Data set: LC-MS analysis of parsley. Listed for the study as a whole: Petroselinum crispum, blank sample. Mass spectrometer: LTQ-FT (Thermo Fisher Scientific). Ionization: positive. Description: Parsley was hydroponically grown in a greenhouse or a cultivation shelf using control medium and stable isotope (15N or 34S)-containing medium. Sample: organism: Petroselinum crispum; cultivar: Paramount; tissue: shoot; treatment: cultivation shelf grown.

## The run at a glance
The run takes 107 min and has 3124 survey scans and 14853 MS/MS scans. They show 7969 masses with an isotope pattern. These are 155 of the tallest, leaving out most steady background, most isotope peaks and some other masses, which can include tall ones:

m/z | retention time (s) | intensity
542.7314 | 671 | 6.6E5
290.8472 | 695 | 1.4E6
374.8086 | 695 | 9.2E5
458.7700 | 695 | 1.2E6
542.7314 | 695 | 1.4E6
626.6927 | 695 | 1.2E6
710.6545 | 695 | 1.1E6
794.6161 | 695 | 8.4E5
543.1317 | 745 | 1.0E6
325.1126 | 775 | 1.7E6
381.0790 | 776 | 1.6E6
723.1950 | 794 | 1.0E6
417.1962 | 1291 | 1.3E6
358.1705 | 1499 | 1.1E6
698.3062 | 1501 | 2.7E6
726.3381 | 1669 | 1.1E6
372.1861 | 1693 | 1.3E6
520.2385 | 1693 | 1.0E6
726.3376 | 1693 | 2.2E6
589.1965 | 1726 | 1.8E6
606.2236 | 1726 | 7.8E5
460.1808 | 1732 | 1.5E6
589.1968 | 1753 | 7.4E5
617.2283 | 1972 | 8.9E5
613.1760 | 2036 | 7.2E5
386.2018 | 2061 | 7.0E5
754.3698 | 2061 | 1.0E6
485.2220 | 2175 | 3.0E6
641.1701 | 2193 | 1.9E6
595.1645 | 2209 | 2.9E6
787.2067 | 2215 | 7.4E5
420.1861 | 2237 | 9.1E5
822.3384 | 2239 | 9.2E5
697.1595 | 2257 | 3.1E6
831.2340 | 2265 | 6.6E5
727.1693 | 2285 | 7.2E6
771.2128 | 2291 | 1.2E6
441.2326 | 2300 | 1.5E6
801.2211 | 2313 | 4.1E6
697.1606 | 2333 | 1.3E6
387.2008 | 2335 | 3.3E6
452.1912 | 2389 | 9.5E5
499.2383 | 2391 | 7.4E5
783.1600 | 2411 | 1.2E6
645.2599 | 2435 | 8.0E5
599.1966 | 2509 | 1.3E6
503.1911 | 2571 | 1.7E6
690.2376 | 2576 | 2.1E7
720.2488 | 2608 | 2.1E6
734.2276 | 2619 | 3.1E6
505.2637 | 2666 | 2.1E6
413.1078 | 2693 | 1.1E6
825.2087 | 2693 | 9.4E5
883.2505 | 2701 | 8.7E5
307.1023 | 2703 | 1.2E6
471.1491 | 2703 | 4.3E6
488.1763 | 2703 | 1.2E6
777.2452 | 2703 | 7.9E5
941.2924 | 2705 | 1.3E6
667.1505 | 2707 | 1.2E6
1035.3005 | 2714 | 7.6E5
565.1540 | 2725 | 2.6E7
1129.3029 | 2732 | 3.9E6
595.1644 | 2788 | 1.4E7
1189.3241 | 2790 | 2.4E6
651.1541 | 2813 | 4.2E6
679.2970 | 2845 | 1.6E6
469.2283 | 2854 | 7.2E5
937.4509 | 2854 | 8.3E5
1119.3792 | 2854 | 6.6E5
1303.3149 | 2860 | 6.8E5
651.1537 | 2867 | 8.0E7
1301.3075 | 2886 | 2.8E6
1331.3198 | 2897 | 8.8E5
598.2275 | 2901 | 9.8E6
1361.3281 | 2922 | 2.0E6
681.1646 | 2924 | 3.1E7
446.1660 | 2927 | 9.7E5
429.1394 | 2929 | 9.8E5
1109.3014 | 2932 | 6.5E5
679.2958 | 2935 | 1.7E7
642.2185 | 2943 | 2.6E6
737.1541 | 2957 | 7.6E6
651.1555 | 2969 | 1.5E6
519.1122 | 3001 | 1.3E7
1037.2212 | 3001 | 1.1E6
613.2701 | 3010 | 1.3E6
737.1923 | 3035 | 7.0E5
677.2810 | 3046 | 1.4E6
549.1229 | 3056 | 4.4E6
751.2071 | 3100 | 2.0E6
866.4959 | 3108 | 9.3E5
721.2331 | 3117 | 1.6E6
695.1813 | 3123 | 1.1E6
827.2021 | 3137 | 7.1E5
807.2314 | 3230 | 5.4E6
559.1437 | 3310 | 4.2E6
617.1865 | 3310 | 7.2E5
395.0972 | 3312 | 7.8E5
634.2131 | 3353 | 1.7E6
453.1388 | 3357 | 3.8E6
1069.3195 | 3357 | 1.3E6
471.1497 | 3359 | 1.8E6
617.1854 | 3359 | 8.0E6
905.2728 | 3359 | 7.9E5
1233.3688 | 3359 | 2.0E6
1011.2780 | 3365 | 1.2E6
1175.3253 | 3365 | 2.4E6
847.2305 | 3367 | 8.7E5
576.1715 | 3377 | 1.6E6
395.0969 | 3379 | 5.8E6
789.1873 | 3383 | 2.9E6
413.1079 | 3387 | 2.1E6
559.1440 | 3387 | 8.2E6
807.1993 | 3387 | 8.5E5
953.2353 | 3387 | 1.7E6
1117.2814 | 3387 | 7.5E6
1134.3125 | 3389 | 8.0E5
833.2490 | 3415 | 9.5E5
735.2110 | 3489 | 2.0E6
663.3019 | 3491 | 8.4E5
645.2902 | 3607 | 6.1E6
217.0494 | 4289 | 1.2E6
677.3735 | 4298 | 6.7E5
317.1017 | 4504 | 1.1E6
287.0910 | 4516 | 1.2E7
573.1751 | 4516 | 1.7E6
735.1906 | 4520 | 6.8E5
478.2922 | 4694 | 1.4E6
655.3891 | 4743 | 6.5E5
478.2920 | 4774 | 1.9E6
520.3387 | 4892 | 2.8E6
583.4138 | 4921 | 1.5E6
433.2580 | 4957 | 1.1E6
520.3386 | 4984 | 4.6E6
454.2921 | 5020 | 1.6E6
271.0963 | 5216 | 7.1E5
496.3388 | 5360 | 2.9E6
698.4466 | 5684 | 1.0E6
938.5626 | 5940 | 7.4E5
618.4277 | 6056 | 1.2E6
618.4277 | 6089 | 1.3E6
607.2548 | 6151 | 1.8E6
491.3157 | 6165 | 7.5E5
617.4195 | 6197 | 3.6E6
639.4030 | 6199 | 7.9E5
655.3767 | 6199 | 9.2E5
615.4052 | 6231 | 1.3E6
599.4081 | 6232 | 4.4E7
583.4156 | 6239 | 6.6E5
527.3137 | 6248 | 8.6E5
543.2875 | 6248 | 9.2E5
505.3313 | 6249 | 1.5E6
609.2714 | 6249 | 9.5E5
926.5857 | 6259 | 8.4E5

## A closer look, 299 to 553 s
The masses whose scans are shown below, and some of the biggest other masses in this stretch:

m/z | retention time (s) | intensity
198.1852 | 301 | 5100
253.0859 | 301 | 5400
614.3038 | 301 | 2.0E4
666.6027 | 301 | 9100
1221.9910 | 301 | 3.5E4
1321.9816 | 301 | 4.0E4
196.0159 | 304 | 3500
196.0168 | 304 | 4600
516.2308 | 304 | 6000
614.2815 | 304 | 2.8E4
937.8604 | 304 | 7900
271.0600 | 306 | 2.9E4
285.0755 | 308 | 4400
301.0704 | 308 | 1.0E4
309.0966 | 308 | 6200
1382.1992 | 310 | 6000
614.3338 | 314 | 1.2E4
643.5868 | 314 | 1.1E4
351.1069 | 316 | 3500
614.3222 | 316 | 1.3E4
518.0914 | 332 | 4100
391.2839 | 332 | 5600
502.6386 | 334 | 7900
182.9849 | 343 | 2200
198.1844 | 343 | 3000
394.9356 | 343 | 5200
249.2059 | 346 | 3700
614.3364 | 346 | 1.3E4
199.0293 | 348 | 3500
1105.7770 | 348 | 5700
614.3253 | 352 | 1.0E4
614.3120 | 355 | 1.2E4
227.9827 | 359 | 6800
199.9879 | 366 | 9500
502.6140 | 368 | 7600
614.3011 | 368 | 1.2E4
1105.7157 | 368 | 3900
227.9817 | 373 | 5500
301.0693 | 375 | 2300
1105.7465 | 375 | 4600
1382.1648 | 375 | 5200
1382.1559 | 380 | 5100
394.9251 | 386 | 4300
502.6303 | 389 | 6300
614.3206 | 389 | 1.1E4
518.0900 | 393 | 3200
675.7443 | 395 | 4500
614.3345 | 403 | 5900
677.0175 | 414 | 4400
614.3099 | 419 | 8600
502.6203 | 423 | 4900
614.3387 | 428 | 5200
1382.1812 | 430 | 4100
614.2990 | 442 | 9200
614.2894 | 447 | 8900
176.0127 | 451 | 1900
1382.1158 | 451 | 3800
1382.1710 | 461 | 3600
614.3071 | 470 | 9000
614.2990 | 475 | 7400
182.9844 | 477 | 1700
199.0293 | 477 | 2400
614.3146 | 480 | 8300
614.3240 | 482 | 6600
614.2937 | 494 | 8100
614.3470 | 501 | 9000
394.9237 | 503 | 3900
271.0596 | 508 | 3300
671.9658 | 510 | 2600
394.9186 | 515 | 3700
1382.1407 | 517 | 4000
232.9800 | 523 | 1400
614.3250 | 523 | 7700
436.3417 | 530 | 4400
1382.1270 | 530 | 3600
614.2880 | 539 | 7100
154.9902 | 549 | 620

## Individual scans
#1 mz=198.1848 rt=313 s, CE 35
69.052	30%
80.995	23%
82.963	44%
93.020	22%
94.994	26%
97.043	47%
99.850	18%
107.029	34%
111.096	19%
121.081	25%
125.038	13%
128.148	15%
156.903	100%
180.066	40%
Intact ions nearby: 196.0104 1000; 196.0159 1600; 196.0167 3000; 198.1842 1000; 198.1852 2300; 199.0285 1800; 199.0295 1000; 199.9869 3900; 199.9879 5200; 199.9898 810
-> Ion formula probably C12H24NO+. Much of the strong signal is not assigned to this ion.

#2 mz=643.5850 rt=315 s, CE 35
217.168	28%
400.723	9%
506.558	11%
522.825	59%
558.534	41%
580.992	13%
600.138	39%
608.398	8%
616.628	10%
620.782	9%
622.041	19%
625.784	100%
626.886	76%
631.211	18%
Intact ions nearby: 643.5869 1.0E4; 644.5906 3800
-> Likely inorganic or metal-containing ion.

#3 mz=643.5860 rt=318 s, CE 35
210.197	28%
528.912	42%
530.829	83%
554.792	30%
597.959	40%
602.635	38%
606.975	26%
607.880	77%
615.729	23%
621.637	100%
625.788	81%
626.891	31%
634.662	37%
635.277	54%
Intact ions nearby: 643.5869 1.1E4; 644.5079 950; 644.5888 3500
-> Likely inorganic or metal-containing ion.

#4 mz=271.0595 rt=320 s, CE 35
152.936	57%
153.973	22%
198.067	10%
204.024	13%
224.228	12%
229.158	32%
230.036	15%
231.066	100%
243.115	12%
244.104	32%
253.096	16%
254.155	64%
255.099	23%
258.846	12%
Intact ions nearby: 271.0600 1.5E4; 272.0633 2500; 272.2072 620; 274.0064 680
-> Ion formula probably C15H11O5+. Much of the strong signal is not assigned to this ion.

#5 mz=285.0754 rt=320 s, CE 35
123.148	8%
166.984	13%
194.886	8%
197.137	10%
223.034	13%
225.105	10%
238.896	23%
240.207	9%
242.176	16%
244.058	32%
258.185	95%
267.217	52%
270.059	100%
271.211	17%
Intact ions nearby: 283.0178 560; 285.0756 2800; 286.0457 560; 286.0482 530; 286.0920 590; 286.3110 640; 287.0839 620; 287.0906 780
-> Ion formula probably C16H13O5+. Much of the strong signal is not assigned to this ion.

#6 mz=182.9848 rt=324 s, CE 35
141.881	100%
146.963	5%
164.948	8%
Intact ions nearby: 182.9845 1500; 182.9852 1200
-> Likely inorganic or metal-containing ion.

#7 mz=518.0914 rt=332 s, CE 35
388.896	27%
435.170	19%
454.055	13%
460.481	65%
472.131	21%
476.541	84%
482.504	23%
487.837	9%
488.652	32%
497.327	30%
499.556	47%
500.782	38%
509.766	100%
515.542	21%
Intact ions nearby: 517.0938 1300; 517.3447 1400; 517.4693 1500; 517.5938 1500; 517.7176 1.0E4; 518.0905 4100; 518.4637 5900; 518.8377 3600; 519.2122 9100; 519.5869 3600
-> Likely inorganic or metal-containing ion. The spectrum may be mixed.

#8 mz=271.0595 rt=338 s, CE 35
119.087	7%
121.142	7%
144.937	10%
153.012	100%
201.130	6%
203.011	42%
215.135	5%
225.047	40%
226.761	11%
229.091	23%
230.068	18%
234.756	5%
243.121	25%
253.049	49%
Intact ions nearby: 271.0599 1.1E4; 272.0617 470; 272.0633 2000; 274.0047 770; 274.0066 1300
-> Ion formula probably C15H11O5+. This scan alone may not settle the call. Much of the strong signal is not assigned to this ion.

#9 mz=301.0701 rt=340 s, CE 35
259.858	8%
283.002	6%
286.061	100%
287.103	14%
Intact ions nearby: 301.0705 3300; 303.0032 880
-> Ion formula probably C16H13O6+. This scan alone may not settle the call. Much of the strong signal is not assigned to this ion.

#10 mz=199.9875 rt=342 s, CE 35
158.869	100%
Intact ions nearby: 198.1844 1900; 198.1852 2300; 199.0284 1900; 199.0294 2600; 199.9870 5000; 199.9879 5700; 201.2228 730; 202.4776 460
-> Likely inorganic or metal-containing ion. This scan alone may not settle the call.

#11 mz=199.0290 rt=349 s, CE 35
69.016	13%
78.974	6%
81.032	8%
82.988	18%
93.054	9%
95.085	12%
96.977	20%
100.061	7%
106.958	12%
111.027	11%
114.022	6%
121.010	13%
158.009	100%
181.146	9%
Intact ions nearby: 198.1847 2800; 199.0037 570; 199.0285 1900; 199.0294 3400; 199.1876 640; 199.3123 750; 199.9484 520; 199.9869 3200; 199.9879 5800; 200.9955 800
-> No formula scored well. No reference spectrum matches. The spectrum may be mixed.

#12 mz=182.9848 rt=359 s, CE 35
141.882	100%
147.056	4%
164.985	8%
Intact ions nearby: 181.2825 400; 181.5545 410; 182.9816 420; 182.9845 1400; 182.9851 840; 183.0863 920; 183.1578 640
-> Likely inorganic or metal-containing ion. The spectrum may be mixed.

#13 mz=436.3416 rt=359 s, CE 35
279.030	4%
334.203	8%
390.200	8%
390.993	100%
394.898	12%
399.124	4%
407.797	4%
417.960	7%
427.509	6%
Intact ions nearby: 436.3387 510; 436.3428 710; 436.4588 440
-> Ion formula probably C26H46NO4+. Much of the strong signal is not assigned to this ion. The spectrum may be mixed.

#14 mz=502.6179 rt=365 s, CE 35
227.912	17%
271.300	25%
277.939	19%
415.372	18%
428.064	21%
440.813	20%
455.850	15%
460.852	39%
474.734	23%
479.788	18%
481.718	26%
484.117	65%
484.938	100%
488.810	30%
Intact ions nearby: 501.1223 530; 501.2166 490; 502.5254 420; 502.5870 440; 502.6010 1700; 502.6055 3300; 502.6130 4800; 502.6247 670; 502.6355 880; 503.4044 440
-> Likely inorganic or metal-containing ion. The spectrum may be mixed.

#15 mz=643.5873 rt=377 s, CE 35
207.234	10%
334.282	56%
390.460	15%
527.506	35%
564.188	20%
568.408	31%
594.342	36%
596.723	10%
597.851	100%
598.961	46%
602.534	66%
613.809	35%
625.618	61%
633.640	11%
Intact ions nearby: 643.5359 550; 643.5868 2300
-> Likely inorganic or metal-containing ion.

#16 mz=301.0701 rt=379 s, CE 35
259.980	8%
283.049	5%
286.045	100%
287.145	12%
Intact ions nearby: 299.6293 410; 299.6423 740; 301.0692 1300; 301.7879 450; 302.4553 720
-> Ion formula probably C16H13O6+.

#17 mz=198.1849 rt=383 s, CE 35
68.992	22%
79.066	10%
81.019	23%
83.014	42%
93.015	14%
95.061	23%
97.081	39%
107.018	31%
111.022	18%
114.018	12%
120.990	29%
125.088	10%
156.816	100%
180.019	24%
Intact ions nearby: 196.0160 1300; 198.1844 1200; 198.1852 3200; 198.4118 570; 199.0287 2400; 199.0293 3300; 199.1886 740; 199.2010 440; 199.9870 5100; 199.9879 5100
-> Ion formula probably C12H24NO+. Much of the strong signal is not assigned to this ion.

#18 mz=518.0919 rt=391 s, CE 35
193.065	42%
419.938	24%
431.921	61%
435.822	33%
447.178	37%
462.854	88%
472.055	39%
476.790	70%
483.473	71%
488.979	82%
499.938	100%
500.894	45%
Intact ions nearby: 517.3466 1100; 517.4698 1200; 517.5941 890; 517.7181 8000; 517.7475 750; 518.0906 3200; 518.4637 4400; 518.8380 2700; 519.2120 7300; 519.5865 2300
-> Likely inorganic or metal-containing ion. The spectrum may be mixed.

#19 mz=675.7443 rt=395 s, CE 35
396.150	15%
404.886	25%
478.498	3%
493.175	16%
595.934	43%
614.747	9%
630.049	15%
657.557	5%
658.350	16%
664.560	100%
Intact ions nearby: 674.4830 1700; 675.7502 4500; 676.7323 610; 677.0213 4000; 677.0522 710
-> Likely inorganic or metal-containing ion.

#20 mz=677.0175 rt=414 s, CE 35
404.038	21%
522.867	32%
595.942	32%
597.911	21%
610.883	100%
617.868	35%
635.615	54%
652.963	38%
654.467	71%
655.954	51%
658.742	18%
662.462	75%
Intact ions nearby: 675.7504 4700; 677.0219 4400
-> Likely inorganic or metal-containing ion.

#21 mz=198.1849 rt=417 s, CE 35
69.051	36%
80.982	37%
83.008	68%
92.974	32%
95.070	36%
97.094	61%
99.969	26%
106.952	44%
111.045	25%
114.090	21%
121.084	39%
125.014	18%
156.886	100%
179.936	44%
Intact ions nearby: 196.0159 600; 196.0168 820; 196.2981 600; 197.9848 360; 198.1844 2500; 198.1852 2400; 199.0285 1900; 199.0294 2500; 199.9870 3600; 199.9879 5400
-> Ion formula probably C12H24NO+. Much of the strong signal is not assigned to this ion. The spectrum may be mixed.

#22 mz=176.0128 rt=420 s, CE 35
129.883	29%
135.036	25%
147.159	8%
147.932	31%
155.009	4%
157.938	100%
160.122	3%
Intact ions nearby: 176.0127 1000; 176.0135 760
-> Likely inorganic or metal-containing ion.

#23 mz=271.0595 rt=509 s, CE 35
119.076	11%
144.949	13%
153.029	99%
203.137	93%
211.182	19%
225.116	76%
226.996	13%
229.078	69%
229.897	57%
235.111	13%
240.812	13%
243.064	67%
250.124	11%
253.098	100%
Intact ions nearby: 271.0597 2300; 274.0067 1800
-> Losses from the precursor: CO to 243.064. Small ions: 153.029 C6H5N2O3+. No formula scored well. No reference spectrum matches.

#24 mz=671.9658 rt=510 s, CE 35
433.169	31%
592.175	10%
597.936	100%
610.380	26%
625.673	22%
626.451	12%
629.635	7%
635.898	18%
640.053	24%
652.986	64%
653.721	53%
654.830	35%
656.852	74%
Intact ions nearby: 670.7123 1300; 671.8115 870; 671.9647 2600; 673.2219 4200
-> Likely inorganic or metal-containing ion.

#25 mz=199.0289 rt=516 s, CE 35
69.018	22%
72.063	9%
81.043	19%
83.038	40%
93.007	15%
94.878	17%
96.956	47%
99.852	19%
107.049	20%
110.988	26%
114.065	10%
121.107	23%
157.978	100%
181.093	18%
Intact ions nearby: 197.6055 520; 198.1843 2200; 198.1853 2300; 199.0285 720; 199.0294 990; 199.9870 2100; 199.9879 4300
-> Small ions: 107.049 C7H7O+. No formula scored well. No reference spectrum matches.

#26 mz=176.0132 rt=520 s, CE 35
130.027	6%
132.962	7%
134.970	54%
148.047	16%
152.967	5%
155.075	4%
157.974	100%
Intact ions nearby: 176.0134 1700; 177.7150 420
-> Likely inorganic or metal-containing ion.

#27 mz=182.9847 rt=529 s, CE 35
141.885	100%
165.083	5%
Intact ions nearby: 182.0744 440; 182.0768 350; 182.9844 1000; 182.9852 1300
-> Likely inorganic or metal-containing ion.

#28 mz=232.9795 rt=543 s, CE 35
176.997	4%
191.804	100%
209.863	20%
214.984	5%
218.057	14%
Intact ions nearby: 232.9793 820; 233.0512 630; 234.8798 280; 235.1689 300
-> Likely inorganic or metal-containing ion.

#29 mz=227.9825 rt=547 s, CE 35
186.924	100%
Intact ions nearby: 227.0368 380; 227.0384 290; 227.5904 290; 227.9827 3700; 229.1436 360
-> Likely inorganic or metal-containing ion. This scan alone may not settle the call.

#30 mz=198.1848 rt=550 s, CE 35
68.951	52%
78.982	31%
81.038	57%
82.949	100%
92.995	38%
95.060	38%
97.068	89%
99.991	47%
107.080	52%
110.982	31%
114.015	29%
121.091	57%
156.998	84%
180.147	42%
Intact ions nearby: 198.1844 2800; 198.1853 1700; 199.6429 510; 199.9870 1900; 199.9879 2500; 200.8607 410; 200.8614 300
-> Ion formula probably C12H24NO+. Much of the strong signal is not assigned to this ion.

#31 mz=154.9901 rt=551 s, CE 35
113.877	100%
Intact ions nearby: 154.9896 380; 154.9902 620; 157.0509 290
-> Likely inorganic or metal-containing ion.

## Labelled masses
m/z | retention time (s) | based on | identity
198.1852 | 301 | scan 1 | tentatively C12H24NO+ (the spectrum may be mixed)
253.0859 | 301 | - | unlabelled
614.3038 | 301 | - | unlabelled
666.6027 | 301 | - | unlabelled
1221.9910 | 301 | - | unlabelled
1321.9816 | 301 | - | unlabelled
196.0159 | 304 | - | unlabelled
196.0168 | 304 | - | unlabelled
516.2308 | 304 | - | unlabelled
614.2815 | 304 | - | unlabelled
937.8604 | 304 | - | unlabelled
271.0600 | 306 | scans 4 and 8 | tentatively C15H11O5+ (the spectrum may be mixed)
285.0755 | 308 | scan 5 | tentatively C16H13O5+ (the spectrum may be mixed)
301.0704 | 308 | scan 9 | tentatively C16H13O6+ (the spectrum may be mixed)
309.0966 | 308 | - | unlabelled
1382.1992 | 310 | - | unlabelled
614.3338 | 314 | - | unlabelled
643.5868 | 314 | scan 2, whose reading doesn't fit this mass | unlabelled
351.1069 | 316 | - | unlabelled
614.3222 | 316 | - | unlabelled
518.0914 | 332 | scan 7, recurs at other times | probably an inorganic or metal-containing ion (perhaps background, or a peak's tail)
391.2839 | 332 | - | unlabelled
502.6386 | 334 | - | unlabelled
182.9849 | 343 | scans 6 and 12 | probably an inorganic or metal-containing ion
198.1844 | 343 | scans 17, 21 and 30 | tentatively C12H24NO+ (the spectrum may be mixed)
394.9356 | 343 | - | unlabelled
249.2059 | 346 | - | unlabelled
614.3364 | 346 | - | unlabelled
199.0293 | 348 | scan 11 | unlabelled
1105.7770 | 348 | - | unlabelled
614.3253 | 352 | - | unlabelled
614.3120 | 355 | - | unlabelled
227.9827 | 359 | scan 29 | probably an inorganic or metal-containing ion
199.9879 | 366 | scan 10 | probably an inorganic or metal-containing ion
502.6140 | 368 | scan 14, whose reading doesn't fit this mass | unlabelled
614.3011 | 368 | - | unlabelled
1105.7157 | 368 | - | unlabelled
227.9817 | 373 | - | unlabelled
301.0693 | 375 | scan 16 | tentatively C16H13O6+
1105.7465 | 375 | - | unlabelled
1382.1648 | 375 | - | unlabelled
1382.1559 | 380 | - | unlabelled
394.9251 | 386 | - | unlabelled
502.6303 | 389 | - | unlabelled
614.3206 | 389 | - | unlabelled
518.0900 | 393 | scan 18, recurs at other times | probably an inorganic or metal-containing ion (perhaps background, or a peak's tail)
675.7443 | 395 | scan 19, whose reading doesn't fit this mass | unlabelled
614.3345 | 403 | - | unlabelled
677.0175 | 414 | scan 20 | probably an inorganic or metal-containing ion
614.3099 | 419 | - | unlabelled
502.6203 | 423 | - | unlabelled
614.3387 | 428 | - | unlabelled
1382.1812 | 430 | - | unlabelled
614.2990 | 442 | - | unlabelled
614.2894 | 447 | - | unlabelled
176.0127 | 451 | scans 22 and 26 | probably an inorganic or metal-containing ion
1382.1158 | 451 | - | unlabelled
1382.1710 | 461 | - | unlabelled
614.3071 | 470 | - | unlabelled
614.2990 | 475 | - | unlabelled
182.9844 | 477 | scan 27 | probably an inorganic or metal-containing ion
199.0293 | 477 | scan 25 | unlabelled
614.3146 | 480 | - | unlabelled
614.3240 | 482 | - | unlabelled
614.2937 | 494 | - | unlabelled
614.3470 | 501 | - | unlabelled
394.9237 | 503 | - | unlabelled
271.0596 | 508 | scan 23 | unlabelled
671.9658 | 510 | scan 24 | probably an inorganic or metal-containing ion
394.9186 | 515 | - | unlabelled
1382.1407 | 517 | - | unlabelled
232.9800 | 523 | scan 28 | probably an inorganic or metal-containing ion
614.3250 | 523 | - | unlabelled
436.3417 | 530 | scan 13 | tentatively C26H46NO4+ (the spectrum may be mixed)
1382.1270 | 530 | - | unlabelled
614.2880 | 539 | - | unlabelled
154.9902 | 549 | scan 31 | probably an inorganic or metal-containing ion